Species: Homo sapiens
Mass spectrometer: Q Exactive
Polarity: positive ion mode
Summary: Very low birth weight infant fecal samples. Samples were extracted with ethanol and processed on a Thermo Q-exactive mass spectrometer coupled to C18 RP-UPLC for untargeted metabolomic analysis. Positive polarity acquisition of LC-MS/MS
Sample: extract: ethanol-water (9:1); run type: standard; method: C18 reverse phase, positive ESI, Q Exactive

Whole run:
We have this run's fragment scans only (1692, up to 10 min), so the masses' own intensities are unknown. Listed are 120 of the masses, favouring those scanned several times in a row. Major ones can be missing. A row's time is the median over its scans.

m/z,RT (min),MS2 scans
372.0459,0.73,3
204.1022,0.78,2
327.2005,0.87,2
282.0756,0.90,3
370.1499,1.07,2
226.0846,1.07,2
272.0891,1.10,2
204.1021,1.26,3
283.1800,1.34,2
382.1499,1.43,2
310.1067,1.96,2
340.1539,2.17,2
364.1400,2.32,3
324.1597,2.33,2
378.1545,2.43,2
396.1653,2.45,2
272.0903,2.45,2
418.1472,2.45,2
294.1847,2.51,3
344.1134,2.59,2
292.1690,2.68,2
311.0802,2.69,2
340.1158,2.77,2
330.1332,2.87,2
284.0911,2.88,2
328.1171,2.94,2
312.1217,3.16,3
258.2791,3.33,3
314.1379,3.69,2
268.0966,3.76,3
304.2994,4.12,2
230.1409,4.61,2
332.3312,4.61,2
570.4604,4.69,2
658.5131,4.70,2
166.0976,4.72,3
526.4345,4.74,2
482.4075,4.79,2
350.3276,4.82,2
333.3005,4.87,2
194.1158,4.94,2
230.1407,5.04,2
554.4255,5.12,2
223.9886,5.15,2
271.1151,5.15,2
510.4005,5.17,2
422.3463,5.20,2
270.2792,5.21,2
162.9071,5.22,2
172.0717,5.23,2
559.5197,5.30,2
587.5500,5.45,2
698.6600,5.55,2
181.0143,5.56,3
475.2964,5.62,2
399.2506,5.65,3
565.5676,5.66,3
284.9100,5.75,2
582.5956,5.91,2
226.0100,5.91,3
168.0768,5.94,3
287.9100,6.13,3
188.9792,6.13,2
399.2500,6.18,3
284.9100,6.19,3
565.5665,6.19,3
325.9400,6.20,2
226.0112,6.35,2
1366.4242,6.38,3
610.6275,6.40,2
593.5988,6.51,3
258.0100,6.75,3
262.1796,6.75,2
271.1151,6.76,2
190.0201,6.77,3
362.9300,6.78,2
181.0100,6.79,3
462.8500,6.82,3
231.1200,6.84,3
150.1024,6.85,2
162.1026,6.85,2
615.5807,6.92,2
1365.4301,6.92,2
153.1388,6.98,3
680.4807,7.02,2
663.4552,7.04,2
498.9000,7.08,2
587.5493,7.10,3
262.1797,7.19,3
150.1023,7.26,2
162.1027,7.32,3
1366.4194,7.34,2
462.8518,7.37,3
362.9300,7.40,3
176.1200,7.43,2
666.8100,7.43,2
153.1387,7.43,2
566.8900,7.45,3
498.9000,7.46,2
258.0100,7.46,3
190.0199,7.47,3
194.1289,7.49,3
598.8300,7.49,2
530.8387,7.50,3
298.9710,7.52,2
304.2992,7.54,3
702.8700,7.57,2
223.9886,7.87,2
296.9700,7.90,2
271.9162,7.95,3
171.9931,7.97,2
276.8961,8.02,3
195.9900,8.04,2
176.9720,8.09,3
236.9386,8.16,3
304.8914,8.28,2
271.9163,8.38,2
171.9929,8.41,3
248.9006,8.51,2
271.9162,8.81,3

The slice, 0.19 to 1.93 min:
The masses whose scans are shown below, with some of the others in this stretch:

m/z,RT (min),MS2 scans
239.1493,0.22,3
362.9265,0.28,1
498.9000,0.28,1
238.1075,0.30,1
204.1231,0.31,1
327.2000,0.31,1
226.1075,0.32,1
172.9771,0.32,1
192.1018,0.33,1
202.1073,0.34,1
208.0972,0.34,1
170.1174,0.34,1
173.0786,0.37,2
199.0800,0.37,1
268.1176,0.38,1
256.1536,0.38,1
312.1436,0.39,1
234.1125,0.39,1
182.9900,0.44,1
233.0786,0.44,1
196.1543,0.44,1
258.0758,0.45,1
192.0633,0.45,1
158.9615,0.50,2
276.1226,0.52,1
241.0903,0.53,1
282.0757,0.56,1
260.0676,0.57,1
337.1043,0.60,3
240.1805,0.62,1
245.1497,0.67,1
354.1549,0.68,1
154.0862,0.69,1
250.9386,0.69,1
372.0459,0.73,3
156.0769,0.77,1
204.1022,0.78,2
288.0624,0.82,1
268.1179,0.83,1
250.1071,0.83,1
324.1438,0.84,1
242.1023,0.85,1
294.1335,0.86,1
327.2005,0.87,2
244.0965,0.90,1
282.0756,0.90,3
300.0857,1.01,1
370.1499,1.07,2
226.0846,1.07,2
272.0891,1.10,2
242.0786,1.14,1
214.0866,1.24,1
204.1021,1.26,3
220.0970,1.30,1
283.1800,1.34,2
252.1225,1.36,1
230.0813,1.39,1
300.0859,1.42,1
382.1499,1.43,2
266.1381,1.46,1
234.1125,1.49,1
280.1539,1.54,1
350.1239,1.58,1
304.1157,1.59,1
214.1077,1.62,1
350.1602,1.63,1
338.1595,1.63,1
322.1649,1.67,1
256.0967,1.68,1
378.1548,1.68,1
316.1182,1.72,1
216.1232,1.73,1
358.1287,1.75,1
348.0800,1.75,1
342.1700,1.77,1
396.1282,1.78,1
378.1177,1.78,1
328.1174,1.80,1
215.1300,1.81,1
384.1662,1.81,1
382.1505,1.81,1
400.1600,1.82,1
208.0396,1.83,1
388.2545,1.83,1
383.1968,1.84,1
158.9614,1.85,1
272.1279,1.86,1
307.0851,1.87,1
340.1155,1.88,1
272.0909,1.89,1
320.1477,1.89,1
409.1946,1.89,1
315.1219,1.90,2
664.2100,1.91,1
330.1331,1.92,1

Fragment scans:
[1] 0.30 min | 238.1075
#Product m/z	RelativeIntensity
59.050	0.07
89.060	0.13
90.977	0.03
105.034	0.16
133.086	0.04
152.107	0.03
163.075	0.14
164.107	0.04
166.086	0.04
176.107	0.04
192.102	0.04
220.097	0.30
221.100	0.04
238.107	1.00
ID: Ion C12H16NO4+, likely [M+H]+ of C12H15NO4; structure open.
Fragment ions: 59.050 C3H7O+; 89.060 C4H9O2+; 105.034 C7H5O+; 133.086 C6H13O3+; 152.107 C9H14NO+; 163.075 C10H11O2+; 164.107 C10H14NO+; 166.086 C9H12NO2+; 176.107 C11H14NO+; 192.102 C11H14NO2+; 220.097 C12H14NO3+; 238.107 C12H16NO4+ (precursor)

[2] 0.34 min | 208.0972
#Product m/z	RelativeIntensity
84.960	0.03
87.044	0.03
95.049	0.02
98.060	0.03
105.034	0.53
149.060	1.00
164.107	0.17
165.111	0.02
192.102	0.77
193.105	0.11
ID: Composition C11H14NO3+; not identified further.
Candidates for C11H13NO3 [M+H]+, with the chance of each: 4-benzamidobutanoic acid, O=C(O)CCCNC(=O)c1ccccc1 0.32; not listed 0.68
Fragment ions: 105.034 C7H5O+; 149.060 C9H9O2+; 164.107 C10H14NO+

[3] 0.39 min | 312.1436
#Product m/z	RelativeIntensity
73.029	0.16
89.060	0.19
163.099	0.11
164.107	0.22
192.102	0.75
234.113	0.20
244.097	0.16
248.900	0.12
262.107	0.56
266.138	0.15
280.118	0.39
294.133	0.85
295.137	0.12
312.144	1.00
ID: C15H22NO6+ fits the precursor's mass; [M+H]+ of C15H21NO6. Structure not assigned.
Fragment ions: 73.029 C3H5O2+; 89.060 C4H9O2+; 163.099 C10H13NO+•; 164.107 C10H14NO+; 192.102 C11H14NO2+; 234.113 C13H16NO3+; 244.097 C14H14NO3+; 262.107 C14H16NO4+; 266.138 C14H20NO4+; 280.118 C14H18NO5+; 294.133 C15H20NO5+; 312.144 C15H22NO6+ (precursor)

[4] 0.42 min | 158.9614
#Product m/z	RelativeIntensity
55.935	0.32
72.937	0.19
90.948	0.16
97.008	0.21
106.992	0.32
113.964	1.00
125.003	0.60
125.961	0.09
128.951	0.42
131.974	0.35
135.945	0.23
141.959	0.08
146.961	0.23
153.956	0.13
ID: Likely salt cluster ion.

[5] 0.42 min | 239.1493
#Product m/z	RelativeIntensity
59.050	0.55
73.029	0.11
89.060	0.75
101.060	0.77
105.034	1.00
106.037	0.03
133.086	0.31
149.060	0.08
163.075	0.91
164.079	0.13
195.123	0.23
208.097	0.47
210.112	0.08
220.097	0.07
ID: [M+H]+ of C10H22O6; a weak lead is pentaethylene glycol, OCCOCCOCCOCCOCCO or something close to it.
Candidates for C10H22O6 [M+H]+, with the chance of each: pentaethylene glycol, OCCOCCOCCOCCOCCO 0.26; not listed 0.74
Fragment ions: 59.050 C3H7O+; 73.029 C3H5O2+; 89.060 C4H9O2+; 101.060 C5H9O2+; 105.034 C7H5O+; 133.086 C6H13O3+; 195.123 C8H19O5+

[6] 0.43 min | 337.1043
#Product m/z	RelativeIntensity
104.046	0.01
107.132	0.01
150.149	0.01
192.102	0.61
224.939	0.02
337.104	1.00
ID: Tentative composition C18H18NaO5+. This scan alone may not settle the call.

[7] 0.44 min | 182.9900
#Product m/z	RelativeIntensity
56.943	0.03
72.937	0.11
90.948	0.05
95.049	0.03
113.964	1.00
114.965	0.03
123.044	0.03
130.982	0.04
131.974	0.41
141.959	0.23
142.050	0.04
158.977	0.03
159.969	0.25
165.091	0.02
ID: Likely inorganic or metal-containing ion. This scan alone may not settle the call.

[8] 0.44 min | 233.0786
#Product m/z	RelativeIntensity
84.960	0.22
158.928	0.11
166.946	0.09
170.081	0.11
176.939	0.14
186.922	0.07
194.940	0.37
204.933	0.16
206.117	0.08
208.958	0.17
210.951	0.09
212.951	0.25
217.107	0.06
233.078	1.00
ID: Likely inorganic or metal-containing ion. This scan alone may not settle the call.

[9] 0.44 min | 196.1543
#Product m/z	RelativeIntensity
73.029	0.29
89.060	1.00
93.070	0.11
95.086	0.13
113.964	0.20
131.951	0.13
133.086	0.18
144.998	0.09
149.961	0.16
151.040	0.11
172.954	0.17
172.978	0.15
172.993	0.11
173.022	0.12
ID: [M+NH4]+ of C8H18O4; a weak lead is 2-[2-(2-Ethoxyethoxy)ethoxy]ethanol, CCOCCOCCOCCO or something close to it.
Candidates for C8H18O4 [M+NH4]+, with the chance of each: 2-[2-(2-Ethoxyethoxy)ethoxy]ethanol, CCOCCOCCOCCO 0.32; not listed 0.68
Fragment ions: 73.029 C3H5O2+; 89.060 C4H9O2+; 93.070 C7H9+; 95.086 C7H11+; 133.086 C6H13O3+

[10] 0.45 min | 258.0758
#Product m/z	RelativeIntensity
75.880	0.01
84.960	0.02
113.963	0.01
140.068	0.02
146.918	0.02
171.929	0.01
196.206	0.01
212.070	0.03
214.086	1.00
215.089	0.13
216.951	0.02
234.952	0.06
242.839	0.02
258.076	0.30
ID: Tentative composition C14H12NO4+.
Fragment ions: 214.086 C13H12NO2+; 258.076 C14H12NO4+ (precursor)

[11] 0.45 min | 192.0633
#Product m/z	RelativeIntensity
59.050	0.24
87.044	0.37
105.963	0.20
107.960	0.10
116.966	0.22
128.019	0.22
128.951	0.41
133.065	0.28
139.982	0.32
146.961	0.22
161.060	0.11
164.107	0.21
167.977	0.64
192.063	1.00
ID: Composition C8H11NNaO3+; not identified further. Another ion of the same compound would help confirm this.

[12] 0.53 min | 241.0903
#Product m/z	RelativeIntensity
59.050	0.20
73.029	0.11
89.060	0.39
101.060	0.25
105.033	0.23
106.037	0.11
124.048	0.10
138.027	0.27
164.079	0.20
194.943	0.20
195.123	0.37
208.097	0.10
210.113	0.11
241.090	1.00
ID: Low-mass fragments fit 89.060 C4H9O2+, 73.029 C3H5O2+, 59.050 C3H7O+. Commonly read as 89.060 (polyethylene glycol unit), though other structures fit.

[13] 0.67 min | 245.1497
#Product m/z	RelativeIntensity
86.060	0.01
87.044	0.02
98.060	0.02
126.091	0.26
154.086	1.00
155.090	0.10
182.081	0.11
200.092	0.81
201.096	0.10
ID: Composition C11H21N2O4+; not identified further.
Fragment ions: 126.091 C7H12NO+; 154.086 C8H12NO2+; 182.081 C9H12NO3+; 200.092 C9H14NO4+

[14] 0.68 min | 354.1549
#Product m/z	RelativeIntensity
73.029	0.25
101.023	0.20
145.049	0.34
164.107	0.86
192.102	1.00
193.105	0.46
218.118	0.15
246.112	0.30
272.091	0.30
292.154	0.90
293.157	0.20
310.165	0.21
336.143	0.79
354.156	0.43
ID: Ion C17H24NO7+, likely [M+H]+ of C17H23NO7; structure open.
Fragment ions: 73.029 C3H5O2+; 101.023 C4H5O3+; 145.049 C6H9O4+; 164.107 C10H14NO+; 192.102 C11H14NO2+; 218.118 C13H16NO2+; 246.112 C14H16NO3+; 272.091 C15H14NO4+; 292.154 C16H22NO4+; 310.165 C16H24NO5+; 336.143 C17H22NO6+; 354.156 C17H24NO7+ (precursor)

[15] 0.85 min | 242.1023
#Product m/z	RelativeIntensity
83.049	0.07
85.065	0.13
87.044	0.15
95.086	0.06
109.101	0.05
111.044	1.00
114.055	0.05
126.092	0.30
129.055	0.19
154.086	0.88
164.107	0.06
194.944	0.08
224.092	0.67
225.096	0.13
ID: Ion C11H16NO5+, likely [M+H]+ of C11H15NO5; structure open.
Fragment ions: 83.049 C5H7O+; 85.065 C5H9O+; 87.044 C4H7O2+; 95.086 C7H11+; 109.101 C8H13+; 111.044 C6H7O2+; 114.055 C5H8NO2+; 126.092 C7H12NO+; 129.055 C6H9O3+; 154.086 C8H12NO2+; 164.107 C10H14NO+; 224.092 C11H14NO4+

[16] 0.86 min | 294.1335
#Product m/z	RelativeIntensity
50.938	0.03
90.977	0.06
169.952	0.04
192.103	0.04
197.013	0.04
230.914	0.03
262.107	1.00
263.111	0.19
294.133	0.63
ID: Composition C15H20NO5+; not identified further.
Fragment ions: 262.107 C14H16NO4+; 294.133 C15H20NO5+ (precursor)

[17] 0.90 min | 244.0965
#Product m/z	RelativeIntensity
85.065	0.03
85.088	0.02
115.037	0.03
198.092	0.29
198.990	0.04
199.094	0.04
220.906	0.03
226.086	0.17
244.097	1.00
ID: Ion C14H14NO3+, likely [M+H]+ of C14H13NO3; structure open.
Fragment ions: 85.065 C5H9O+; 198.092 C13H12NO+; 226.086 C14H12NO2+; 244.097 C14H14NO3+ (precursor)

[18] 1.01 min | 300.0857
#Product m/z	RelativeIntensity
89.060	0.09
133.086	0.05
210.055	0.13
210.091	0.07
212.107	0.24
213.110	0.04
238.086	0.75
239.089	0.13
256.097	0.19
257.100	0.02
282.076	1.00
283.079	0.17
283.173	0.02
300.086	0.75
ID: Ion C16H14NO5+, likely [M+H]+ of C16H13NO5; structure open.
Fragment ions: 210.055 C13H8NO2+; 210.091 C14H12NO+; 212.107 C14H14NO+; 238.086 C15H12NO2+; 256.097 C15H14NO3+; 282.076 C16H12NO4+; 300.086 C16H14NO5+ (precursor)

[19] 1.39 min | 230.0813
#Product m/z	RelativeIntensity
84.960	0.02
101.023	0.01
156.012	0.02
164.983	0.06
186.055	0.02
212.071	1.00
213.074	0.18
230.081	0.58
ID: Ion C13H12NO3+, likely [M+H]+ of C13H11NO3; structure open.
Fragment ions: 212.071 C13H10NO2+; 230.081 C13H12NO3+ (precursor)

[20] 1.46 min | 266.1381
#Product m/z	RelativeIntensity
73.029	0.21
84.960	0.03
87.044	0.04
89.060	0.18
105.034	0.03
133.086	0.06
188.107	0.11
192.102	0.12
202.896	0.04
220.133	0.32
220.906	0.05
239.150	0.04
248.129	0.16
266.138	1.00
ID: Composition C14H20NO4+; not identified further.
Fragment ions: 73.029 C3H5O2+; 87.044 C4H7O2+; 105.034 C7H5O+; 188.107 C12H14NO+; 192.102 C11H14NO2+; 220.133 C13H18NO2+; 248.129 C14H18NO3+; 266.138 C14H20NO4+ (precursor)

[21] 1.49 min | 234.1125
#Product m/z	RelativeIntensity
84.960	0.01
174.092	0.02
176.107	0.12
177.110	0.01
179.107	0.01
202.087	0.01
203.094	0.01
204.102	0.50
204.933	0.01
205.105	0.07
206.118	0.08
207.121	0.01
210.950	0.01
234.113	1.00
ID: Composition C13H16NO3+; not identified further.
Fragment ions: 174.092 C11H12NO+; 176.107 C11H14NO+; 204.102 C12H14NO2+; 206.118 C12H16NO2+; 234.113 C13H16NO3+ (precursor)

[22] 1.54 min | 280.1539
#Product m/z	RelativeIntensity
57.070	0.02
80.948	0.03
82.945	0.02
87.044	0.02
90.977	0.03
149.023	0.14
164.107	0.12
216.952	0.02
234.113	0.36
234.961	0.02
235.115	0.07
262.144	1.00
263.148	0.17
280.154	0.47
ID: Composition C15H22NO4+; not identified further.
Fragment ions: 149.023 C8H5O3+; 164.107 C10H14NO+; 234.113 C13H16NO3+; 262.144 C15H20NO3+; 280.154 C15H22NO4+ (precursor)

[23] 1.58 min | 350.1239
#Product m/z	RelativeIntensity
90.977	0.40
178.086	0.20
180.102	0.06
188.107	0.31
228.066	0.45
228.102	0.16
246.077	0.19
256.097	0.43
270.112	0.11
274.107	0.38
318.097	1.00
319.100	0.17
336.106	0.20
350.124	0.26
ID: Ion C17H20NO7+, likely [M+H]+ of C17H19NO7; structure open.
Fragment ions: 178.086 C10H12NO2+; 180.102 C10H14NO2+; 188.107 C12H14NO+; 228.066 C13H10NO3+; 228.102 C14H14NO2+; 246.077 C13H12NO4+; 256.097 C15H14NO3+; 270.112 C16H16NO3+; 274.107 C15H16NO4+; 318.097 C16H16NO6+; 336.106 C16H18NO7+; 350.124 C17H20NO7+ (precursor)

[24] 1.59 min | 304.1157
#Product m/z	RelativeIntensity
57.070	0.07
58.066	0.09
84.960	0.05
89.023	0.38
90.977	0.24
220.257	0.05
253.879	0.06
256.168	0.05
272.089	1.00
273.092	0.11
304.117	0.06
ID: Tentative composition C14H19NNaO5+.
Candidates for C14H19NO5 [M+Na]+, with the chance of each: Sanfetrinem, COC1CCCC2C1=C(C(=O)O)N1C(=O)C(C(C)O)C21 0.17; not listed 0.83
Fragment ions: 57.070 C4H9+; 58.066 C3H8N+; 89.023 C3H5O3+; 272.089 C13H15NNaO4+; 304.117 C14H19NNaO5+ (precursor)

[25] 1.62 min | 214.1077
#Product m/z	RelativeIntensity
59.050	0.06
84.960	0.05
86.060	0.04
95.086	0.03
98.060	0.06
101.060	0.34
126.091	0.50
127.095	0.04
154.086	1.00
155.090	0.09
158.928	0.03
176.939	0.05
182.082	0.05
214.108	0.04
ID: Ion C10H16NO4+, likely [M+H]+ of C10H15NO4; structure open.
Fragment ions: 59.050 C3H7O+; 98.060 C5H8NO+; 101.060 C5H9O2+; 126.091 C7H12NO+; 154.086 C8H12NO2+; 182.082 C9H12NO3+; 214.108 C10H16NO4+ (precursor)

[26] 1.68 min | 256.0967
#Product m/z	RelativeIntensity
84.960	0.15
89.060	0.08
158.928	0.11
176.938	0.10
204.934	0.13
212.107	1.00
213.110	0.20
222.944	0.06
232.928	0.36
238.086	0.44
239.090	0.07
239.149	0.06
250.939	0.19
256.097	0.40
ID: Ion C15H14NO3+, likely [M+H]+ of C15H13NO3; structure open.
Fragment ions: 212.107 C14H14NO+; 238.086 C15H12NO2+; 256.097 C15H14NO3+ (precursor)

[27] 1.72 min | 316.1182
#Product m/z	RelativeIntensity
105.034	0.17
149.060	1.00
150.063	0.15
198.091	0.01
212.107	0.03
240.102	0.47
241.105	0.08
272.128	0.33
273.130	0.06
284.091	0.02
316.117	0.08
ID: Ion C17H18NO5+, likely [M+H]+ of C17H17NO5; structure open.
Fragment ions: 105.034 C7H5O+; 149.060 C9H9O2+; 240.102 C15H14NO2+; 272.128 C16H18NO3+; 316.117 C17H18NO5+ (precursor)

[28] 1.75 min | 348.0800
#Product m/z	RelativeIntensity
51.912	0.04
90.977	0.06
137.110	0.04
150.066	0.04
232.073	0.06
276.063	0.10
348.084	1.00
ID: Level 4: C16H15FN3O3S+.
Fragment ions: 150.066 C7H8N3O+; 232.073 C11H10N3O3+; 276.063 C15H13FO2S+•; 348.084 C16H15FN3O3S+ (precursor)

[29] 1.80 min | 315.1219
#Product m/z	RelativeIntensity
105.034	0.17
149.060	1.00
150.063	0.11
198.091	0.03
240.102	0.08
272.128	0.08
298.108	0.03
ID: [M+H]+ of C18H18O5, probably Diethylene glycol dibenzoate, O=C(OCCOCCOC(=O)c1ccccc1)c1ccccc1.
Candidates for C18H18O5 [M+H]+, with the chance of each: Diethylene glycol dibenzoate, O=C(OCCOCCOC(=O)c1ccccc1)c1ccccc1 0.84; not listed 0.16
Fragment ions: 105.034 C7H5O+ benzoyl; 149.060 C9H9O2+ (*CCOC(=O)c1ccccc1)

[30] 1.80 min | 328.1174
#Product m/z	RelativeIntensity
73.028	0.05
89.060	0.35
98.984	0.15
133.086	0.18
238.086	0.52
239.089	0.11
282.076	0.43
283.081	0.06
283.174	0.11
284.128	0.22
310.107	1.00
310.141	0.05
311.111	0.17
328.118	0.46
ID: Ion C18H18NO5+, likely [M+H]+ of C18H17NO5; structure open.
Fragment ions: 73.028 C3H5O2+; 238.086 C15H12NO2+; 282.076 C16H12NO4+; 284.128 C17H18NO3+; 310.107 C18H16NO4+; 328.118 C18H18NO5+ (precursor)

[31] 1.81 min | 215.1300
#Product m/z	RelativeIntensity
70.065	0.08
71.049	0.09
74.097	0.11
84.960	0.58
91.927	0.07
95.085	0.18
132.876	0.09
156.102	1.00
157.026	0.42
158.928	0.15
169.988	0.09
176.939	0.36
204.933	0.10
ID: Low-mass fragments fit 95.085 C7H11+, 74.097 C4H12N+, 70.065 C4H8N+.

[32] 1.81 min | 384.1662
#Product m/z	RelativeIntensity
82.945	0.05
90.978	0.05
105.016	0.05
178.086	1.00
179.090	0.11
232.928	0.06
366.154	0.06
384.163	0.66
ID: Formula candidates: C19H30NO3S2+, score 0.15.

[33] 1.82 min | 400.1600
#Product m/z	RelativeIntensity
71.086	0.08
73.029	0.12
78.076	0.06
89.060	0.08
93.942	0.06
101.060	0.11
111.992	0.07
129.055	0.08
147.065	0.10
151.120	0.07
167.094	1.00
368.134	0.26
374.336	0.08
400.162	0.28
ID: Tentative composition C18H26NO9+.
Fragment ions: 71.086 C5H11+; 73.029 C3H5O2+; 89.060 C4H9O2+; 101.060 C5H9O2+; 129.055 C6H9O3+; 147.065 C6H11O4+; 167.094 C9H13NO2+•; 368.134 C17H22NO8+; 400.162 C18H26NO9+ (precursor)

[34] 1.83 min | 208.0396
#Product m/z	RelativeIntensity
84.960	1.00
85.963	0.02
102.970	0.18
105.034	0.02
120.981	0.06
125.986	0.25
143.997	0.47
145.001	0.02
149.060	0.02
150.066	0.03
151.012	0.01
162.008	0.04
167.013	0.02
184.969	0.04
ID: Likely calcium adduct ion: CaC7H10N3O2+.

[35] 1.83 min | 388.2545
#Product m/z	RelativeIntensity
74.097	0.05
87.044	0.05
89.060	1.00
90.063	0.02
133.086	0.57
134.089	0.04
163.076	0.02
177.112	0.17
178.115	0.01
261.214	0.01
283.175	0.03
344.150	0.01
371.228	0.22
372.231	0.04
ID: [M+NH4]+ of C16H34O9, probably Octaethylene glycol, OCCOCCOCCOCCOCCOCCOCCOCCO. Likely class: Organooxygen compounds.
Candidates for C16H34O9 [M+NH4]+, with the chance of each: Octaethylene glycol, OCCOCCOCCOCCOCCOCCOCCOCCO 0.90; not listed 0.10
Fragment ions: 87.044 C4H7O2+; 89.060 C4H9O2+ (*CCOCCO); 133.086 C6H13O3+ (*CCOCCOCCO); 177.112 C8H17O4+ (*CCOCCOCCOCCO); 371.228 C16H35O9+

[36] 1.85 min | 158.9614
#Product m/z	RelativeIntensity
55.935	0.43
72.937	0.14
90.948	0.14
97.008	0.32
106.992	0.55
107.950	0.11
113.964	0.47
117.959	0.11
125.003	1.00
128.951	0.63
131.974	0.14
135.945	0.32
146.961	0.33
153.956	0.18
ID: Likely salt cluster ion.

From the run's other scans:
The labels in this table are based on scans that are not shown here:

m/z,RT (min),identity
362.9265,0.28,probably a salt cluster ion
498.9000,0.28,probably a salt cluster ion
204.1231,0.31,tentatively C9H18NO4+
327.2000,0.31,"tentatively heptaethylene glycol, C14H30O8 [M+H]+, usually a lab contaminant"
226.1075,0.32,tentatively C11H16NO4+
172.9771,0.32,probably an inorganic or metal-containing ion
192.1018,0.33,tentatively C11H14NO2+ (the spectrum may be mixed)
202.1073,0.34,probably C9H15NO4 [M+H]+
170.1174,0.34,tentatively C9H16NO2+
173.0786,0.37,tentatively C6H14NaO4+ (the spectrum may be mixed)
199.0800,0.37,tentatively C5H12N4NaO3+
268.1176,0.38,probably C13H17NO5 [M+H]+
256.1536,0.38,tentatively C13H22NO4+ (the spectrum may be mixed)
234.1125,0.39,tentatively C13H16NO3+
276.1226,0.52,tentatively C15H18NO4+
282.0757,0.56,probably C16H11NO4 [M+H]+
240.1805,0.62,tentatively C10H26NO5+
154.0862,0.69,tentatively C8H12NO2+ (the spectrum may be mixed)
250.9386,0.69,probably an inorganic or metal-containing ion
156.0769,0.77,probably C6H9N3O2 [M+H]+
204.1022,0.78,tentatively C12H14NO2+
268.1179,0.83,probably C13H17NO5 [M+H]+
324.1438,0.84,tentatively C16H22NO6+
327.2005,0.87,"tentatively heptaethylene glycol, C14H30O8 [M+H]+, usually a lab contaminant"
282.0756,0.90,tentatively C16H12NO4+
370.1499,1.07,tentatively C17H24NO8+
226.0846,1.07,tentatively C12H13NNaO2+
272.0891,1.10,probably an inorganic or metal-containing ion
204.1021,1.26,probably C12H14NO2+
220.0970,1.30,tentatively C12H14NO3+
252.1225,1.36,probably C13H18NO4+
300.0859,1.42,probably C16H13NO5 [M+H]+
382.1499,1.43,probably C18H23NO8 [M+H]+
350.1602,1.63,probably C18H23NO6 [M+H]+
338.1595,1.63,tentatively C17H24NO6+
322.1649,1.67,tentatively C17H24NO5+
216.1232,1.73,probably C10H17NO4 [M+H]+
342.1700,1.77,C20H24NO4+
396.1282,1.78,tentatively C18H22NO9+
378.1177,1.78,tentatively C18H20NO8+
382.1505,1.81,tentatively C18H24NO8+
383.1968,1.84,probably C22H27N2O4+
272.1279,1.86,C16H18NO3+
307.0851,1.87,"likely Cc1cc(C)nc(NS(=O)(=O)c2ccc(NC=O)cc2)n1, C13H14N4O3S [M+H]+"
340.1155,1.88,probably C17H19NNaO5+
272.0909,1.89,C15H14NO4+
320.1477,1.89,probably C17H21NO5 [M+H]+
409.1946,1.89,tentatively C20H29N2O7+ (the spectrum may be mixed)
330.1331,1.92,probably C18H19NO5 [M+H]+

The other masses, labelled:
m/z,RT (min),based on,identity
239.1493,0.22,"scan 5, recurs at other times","tentatively pentaethylene glycol or an isomer, C10H22O6 [M+H]+, usually a lab contaminant (perhaps background, or a peak's tail)"
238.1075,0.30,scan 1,probably C12H15NO4 [M+H]+
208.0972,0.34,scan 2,C11H14NO3+
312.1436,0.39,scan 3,probably C15H21NO6 [M+H]+
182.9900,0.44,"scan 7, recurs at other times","probably an inorganic or metal-containing ion (perhaps background, or a peak's tail)"
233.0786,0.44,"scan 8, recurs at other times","probably an inorganic or metal-containing ion (perhaps background, or a peak's tail)"
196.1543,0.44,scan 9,"tentatively 2-[2-(2-Ethoxyethoxy)ethoxy]ethanol or an isomer, C8H18O4 [M+NH4]+, usually a lab contaminant"
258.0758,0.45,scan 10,tentatively C14H12NO4+
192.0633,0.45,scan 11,probably C8H11NNaO3+
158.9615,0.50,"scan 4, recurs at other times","probably a salt cluster ion (perhaps background, or a peak's tail)"
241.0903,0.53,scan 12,unlabelled
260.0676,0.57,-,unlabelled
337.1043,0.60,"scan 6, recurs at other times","tentatively C18H18NaO5+ (perhaps background, or a peak's tail)"
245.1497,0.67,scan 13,C11H21N2O4+
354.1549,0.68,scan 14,probably C17H23NO7 [M+H]+
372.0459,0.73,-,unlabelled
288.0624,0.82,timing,probably [M+2Na-H]+ of the molecule that gives 244.0965 (C14H13NO3)
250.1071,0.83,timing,probably [M+H-H2O]+ of the molecule that gives 268.1179 (C13H17NO5)
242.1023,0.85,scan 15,probably C11H15NO5 [M+H]+
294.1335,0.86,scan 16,C15H20NO5+
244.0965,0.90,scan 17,probably C14H13NO3 [M+H]+
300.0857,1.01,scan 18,probably C16H13NO5 [M+H]+
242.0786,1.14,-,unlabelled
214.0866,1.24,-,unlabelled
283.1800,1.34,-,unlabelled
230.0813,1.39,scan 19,probably C13H11NO3 [M+H]+
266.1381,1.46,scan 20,C14H20NO4+
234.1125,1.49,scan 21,C13H16NO3+
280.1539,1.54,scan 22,C15H22NO4+
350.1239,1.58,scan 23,probably C17H19NO7 [M+H]+
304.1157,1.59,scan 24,tentatively C14H19NNaO5+
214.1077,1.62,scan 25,probably C10H15NO4 [M+H]+
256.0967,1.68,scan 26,probably C15H13NO3 [M+H]+
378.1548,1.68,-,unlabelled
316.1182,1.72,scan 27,probably C17H17NO5 [M+H]+
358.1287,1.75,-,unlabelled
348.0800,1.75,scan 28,C16H15FN3O3S+
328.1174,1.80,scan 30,probably C18H17NO5 [M+H]+
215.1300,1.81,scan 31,unlabelled
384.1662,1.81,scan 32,unlabelled
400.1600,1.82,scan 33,tentatively C18H26NO9+
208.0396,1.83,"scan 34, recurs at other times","probably a calcium adduct ion (perhaps background, or a peak's tail)"
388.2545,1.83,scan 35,"likely Octaethylene glycol, C16H34O9 [M+NH4]+, usually a lab contaminant"
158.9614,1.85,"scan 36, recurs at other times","probably a salt cluster ion (perhaps background, or a peak's tail)"
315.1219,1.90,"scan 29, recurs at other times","likely Diethylene glycol dibenzoate, C18H18O5 [M+H]+, usually a lab contaminant (perhaps background, or a peak's tail)"
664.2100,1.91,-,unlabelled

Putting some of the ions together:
- At 0.83 min, 2 masses probably come from one molecule, C13H17NO5: 268.1179 [M+H]+ and 250.1071 [M+H-H2O]+.
- At 0.90 min, 2 masses probably come from one molecule, C14H13NO3: 244.0965 [M+H]+ and 288.0624 [M+2Na-H]+.